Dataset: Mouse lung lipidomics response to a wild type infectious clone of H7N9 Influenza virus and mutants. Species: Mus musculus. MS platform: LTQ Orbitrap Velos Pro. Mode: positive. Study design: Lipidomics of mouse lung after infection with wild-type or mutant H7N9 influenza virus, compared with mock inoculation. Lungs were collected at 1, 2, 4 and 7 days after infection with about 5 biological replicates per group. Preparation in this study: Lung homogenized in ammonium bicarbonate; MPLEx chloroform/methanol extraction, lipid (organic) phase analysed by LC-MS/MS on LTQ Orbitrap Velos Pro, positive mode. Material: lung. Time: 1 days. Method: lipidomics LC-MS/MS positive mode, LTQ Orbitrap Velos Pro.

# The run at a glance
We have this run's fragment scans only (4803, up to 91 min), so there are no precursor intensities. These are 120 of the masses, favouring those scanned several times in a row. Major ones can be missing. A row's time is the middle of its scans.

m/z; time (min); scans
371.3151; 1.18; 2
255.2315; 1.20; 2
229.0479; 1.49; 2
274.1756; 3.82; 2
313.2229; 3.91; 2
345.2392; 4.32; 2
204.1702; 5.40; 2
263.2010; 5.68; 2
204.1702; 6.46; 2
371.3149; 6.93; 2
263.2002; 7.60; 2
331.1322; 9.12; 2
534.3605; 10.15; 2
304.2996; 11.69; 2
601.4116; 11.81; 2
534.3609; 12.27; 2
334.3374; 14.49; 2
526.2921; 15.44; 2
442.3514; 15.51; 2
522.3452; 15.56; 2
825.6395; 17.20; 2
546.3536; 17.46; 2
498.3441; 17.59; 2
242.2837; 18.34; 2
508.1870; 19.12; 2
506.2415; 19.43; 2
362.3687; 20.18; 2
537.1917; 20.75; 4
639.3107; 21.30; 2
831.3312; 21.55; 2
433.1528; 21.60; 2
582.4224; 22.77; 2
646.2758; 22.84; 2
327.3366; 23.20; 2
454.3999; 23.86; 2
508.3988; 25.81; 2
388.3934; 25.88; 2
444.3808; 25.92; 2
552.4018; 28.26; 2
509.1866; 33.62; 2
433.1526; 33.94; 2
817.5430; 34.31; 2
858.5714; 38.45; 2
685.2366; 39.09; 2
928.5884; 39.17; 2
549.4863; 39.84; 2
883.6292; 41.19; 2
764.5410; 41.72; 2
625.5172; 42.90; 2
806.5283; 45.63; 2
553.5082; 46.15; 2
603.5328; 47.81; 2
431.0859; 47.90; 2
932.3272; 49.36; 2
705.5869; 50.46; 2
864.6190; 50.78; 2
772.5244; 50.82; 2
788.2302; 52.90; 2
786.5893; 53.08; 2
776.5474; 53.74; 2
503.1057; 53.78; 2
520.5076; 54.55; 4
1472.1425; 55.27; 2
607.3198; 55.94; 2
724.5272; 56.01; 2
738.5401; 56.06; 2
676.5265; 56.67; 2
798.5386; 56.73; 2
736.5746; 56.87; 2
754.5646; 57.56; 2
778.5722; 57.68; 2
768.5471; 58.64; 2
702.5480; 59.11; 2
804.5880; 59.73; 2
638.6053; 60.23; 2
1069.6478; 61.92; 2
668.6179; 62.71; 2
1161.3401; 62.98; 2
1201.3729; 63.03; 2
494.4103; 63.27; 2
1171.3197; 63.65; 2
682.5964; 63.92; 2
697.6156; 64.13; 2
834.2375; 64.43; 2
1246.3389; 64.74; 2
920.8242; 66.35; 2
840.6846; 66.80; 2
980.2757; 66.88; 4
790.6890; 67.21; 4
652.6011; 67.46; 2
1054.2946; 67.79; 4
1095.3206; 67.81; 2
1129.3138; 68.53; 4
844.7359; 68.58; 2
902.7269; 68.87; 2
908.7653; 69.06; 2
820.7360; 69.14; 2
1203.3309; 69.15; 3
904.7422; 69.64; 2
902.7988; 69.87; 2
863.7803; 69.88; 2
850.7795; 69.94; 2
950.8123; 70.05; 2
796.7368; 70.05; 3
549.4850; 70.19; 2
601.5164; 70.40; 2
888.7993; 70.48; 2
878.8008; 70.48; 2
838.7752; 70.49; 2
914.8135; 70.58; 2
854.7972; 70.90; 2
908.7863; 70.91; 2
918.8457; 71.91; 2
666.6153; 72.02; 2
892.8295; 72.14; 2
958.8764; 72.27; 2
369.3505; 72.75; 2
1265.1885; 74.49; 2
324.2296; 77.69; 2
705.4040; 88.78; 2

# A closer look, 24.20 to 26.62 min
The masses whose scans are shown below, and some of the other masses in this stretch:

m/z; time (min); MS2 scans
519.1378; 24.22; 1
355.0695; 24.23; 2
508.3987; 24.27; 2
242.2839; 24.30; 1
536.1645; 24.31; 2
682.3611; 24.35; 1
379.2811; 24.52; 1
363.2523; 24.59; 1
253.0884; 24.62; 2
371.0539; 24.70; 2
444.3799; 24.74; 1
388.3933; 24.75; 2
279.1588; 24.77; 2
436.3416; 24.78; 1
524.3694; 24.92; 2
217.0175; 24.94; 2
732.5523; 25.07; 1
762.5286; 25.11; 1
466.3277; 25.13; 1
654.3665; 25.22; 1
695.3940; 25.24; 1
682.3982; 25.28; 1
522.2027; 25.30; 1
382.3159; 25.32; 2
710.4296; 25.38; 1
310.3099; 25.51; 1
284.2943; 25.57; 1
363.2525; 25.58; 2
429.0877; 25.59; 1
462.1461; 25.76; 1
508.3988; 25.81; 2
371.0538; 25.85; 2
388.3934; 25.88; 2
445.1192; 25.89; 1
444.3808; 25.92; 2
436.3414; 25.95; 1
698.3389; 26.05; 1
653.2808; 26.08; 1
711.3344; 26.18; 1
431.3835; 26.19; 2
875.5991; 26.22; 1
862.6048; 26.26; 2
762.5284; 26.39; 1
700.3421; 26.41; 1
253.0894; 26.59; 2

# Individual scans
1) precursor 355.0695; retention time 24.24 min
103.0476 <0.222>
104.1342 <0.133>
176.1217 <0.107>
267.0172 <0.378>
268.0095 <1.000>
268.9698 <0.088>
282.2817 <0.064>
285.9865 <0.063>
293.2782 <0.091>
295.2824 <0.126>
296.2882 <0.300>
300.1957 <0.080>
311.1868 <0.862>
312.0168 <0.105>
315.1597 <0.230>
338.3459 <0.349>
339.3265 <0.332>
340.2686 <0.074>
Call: Likely siloxane background ion. This scan alone may not settle the call. Confidence 0.93.

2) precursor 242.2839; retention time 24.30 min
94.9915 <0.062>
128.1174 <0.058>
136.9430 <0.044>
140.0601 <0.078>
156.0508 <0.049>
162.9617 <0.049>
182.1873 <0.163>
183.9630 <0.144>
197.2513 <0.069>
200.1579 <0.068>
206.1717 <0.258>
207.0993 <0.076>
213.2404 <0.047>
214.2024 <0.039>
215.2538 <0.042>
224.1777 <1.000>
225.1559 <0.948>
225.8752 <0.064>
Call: Ion formula probably C16H36N+. Some main peaks are unassigned, so the spectrum may be mixed.

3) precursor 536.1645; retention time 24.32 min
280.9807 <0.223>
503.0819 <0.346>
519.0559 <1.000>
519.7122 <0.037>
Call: Likely siloxane background ion. This scan alone may not settle the call. Confidence 0.93.

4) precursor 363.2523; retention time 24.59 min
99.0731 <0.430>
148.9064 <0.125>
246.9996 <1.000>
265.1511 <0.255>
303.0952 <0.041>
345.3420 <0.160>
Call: The ion is C22H35O4+. This scan alone may not settle the call. Some main peaks are unassigned, so the spectrum may be mixed.

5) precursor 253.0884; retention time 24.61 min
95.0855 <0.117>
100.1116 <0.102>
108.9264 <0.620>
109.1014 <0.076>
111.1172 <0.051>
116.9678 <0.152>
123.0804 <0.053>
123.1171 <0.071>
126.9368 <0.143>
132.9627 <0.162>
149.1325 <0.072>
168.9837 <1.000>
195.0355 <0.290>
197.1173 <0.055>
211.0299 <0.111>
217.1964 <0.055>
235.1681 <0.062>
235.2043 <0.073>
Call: Fragments with one fitting formula: 149.1325 C11H17+, 123.1171 C9H15+, 123.0804 C8H11O+, 109.1014 C8H13+, 95.0855 C7H11+. No formula scored well. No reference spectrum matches.

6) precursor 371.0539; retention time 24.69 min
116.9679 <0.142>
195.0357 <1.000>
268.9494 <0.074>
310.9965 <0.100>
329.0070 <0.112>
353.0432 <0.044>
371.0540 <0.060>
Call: Likely metal adduct ion. Confidence 0.78.

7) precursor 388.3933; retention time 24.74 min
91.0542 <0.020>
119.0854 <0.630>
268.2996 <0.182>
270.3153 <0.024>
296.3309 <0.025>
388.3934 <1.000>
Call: C27H50N+; most likely C27H50N as [M]+. No structure assigned. Confidence 0.83.

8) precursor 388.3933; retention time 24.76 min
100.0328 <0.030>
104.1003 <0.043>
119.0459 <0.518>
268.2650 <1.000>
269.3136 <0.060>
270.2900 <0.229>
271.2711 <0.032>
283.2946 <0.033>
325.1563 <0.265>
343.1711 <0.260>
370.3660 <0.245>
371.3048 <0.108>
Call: The ion is C27H50N+. This scan alone may not settle the call.

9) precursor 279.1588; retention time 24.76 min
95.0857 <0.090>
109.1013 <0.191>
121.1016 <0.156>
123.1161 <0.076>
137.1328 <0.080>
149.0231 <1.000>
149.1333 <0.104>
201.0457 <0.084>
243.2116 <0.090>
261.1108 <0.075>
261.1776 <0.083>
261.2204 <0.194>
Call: C16H23O4+; most likely C16H22O4 as [M+H]+. No structure assigned. Confidence 0.92.

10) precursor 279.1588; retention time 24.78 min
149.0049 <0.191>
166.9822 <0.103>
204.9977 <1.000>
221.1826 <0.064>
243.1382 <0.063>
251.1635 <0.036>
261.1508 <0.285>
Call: The ion is C16H23O4+. This scan alone may not settle the call. Some main peaks are unassigned, so the spectrum may be mixed.

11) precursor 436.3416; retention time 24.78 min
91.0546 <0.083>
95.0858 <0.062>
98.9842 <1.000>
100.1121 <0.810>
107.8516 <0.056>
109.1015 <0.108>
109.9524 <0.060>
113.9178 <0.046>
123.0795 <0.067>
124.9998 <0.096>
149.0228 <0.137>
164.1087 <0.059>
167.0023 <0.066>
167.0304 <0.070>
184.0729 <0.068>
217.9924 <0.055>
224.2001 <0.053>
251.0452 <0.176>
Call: Fragments with one fitting formula: 109.1015 C8H13+, 100.1121 C6H14N+, 95.0858 C7H11+, 91.0546 C7H7+. No formula scored well. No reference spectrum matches.

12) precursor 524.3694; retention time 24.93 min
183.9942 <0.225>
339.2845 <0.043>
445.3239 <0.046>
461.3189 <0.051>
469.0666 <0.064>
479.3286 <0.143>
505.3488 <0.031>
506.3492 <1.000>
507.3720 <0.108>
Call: The ion is C26H55NO7P+. This scan alone may not settle the call. Some main peaks are unassigned, so the spectrum may be mixed.

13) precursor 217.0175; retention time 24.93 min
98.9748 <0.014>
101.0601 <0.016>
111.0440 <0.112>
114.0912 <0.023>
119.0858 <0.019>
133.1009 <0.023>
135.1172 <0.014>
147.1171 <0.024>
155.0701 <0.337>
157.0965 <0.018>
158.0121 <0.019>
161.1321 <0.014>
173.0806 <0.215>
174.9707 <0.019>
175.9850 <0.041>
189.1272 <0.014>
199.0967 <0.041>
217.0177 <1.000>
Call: Fragments with one fitting formula: 111.0440 C6H7O2+. No formula scored well. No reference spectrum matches.

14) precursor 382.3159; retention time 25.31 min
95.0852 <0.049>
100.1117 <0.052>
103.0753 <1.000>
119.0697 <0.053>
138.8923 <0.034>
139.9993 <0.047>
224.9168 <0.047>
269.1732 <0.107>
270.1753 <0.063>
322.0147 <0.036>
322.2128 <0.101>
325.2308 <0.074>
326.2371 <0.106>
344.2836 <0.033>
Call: Fragments with one fitting formula: 119.0697 C5H11O3+, 103.0753 C5H11O2+, 100.1117 C6H14N+. No formula scored well. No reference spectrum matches.

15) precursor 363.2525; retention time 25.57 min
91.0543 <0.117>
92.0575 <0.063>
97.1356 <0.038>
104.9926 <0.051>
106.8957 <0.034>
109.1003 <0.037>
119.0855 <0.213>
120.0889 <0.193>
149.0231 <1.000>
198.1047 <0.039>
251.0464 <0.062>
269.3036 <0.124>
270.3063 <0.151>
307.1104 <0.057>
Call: C22H35O4+; most likely C22H34O4 as [M+H]+. No structure assigned. Confidence 0.90. Class: Benzene and substituted derivatives. This scan alone may not settle the call.
Structure candidates for C22H34O4 [M+H]+, most likely first: Diheptyl phthalate, CCCCCCCOC(=O)c1ccccc1C(=O)OCCCCCCC: 7% | 2-tetradecoxycarbonylbenzoic acid, CCCCCCCCCCCCCCOC(=O)c1ccccc1C(=O)O: 4% | Diisoheptyl phthalate, CC(C)CCCCOC(=O)c1ccccc1C(=O)OCCCCC(C)C: 4% | something else: 85%

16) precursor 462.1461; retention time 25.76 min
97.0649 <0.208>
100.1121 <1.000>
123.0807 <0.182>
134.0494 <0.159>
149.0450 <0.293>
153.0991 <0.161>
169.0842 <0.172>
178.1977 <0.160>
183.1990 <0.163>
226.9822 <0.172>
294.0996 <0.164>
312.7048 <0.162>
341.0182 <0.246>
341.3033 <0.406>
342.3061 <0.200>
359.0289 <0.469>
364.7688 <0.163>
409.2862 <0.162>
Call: Fragments with one fitting formula: 123.0807 C8H11O+, 100.1121 C6H14N+, 97.0649 C6H9O+. No formula scored well. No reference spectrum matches.

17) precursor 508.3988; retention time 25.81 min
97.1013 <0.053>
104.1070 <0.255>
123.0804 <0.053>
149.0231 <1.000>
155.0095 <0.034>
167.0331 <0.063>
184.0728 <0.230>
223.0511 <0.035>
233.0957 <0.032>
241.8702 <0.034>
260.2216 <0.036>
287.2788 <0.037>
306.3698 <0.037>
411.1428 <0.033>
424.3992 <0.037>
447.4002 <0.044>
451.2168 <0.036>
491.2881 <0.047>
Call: Fragments with one fitting formula: 123.0804 C8H11O+, 104.1070 C5H14NO+, 97.1013 C7H13+. Commonly read as 104.1070 (choline), though other structures fit. No formula scored well. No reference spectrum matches.

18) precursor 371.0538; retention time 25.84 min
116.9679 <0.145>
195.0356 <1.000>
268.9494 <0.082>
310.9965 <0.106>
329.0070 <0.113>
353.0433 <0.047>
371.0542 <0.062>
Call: Likely metal adduct ion. Confidence 0.78.

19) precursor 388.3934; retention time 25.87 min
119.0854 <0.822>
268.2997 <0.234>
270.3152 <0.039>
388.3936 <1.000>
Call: C27H50N+; most likely C27H50N as [M]+. No structure assigned. Confidence 0.83.

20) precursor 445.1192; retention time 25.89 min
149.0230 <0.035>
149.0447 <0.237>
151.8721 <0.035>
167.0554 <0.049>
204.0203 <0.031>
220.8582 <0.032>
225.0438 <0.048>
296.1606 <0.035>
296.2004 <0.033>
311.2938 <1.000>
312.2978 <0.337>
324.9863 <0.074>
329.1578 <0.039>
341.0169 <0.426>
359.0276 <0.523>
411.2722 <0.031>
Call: Likely siloxane background ion. Confidence 0.95.

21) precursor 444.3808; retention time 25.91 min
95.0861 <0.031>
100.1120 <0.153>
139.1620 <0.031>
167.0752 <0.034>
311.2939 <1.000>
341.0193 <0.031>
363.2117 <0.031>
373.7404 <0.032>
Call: Fragments with one fitting formula: 100.1120 C6H14N+. Tentative formulas, best first: C29H50NO2+, score 0.45. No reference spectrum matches.

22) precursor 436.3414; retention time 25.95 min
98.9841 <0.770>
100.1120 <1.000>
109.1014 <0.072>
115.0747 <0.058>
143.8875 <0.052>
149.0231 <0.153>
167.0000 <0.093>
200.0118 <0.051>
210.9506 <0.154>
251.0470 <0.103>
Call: Fragments with one fitting formula: 109.1014 C8H13+, 100.1120 C6H14N+. No formula scored well. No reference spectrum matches.

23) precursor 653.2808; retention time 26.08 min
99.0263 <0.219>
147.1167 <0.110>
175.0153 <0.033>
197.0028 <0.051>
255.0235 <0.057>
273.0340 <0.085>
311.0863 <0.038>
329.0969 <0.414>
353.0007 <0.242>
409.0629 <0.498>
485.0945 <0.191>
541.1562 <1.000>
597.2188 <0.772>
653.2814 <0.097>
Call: Losses from the precursor: C4H8 to 597.2188. Fragments with one fitting formula: 147.1167 C11H15+. No formula scored well. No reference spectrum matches.

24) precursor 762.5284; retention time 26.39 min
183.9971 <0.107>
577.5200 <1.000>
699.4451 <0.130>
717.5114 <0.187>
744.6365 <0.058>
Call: [M+H]+ of PS 34:1, C40H76NO10P (rule-based lipid annotation).

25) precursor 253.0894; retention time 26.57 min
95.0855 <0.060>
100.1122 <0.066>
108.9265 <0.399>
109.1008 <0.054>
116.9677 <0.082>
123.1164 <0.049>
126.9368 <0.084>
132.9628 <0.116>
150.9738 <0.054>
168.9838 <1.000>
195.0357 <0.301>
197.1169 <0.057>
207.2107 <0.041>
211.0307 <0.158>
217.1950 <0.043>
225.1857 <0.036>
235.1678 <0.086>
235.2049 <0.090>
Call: Fragments with one fitting formula: 109.1008 C8H13+, 95.0855 C7H11+. No formula scored well. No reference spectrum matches.

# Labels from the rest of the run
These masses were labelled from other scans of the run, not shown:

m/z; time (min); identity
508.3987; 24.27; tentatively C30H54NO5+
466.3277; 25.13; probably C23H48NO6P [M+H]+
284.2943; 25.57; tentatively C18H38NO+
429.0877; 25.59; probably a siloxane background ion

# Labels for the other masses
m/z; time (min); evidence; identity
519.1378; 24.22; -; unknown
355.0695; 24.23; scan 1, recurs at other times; probably a siloxane background ion (perhaps background, or a peak's tail)
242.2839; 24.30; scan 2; tentatively C16H36N+ (the spectrum may be mixed)
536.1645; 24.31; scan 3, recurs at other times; probably a siloxane background ion (perhaps background, or a peak's tail)
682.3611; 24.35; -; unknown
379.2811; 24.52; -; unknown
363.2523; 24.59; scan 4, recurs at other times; probably C22H35O4+ (the spectrum may be mixed) (perhaps background, or a peak's tail)
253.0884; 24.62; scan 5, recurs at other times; unknown (perhaps background, or a peak's tail)
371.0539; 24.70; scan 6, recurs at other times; probably a metal adduct ion (perhaps background, or a peak's tail)
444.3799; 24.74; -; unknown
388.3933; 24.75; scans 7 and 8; probably C27H50N [M]+
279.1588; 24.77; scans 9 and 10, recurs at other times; probably C16H22O4 [M+H]+ (perhaps background, or a peak's tail)
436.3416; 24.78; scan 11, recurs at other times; unknown (perhaps background, or a peak's tail)
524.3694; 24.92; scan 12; probably C26H55NO7P+ (the spectrum may be mixed)
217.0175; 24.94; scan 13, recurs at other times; unknown (perhaps background, or a peak's tail)
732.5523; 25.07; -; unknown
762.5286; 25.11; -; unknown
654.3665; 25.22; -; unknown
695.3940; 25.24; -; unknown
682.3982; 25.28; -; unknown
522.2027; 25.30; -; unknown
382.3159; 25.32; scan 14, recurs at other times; unknown (perhaps background, or a peak's tail)
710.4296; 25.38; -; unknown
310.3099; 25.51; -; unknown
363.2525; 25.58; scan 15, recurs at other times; probably C22H34O4 [M+H]+ (perhaps background, or a peak's tail)
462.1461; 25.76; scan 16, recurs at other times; unknown (perhaps background, or a peak's tail)
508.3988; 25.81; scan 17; unknown
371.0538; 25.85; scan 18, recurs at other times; probably a metal adduct ion (perhaps background, or a peak's tail)
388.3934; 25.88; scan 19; probably C27H50N [M]+
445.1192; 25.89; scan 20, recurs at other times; probably a siloxane background ion (perhaps background, or a peak's tail)
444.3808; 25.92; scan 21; unknown
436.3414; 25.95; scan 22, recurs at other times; unknown (perhaps background, or a peak's tail)
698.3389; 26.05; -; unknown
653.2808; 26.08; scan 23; unknown
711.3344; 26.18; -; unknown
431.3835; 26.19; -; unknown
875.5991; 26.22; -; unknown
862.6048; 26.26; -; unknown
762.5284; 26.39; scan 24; PS 34:1, C40H76NO10P [M+H]+
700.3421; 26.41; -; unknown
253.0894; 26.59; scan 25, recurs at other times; unknown (perhaps background, or a peak's tail)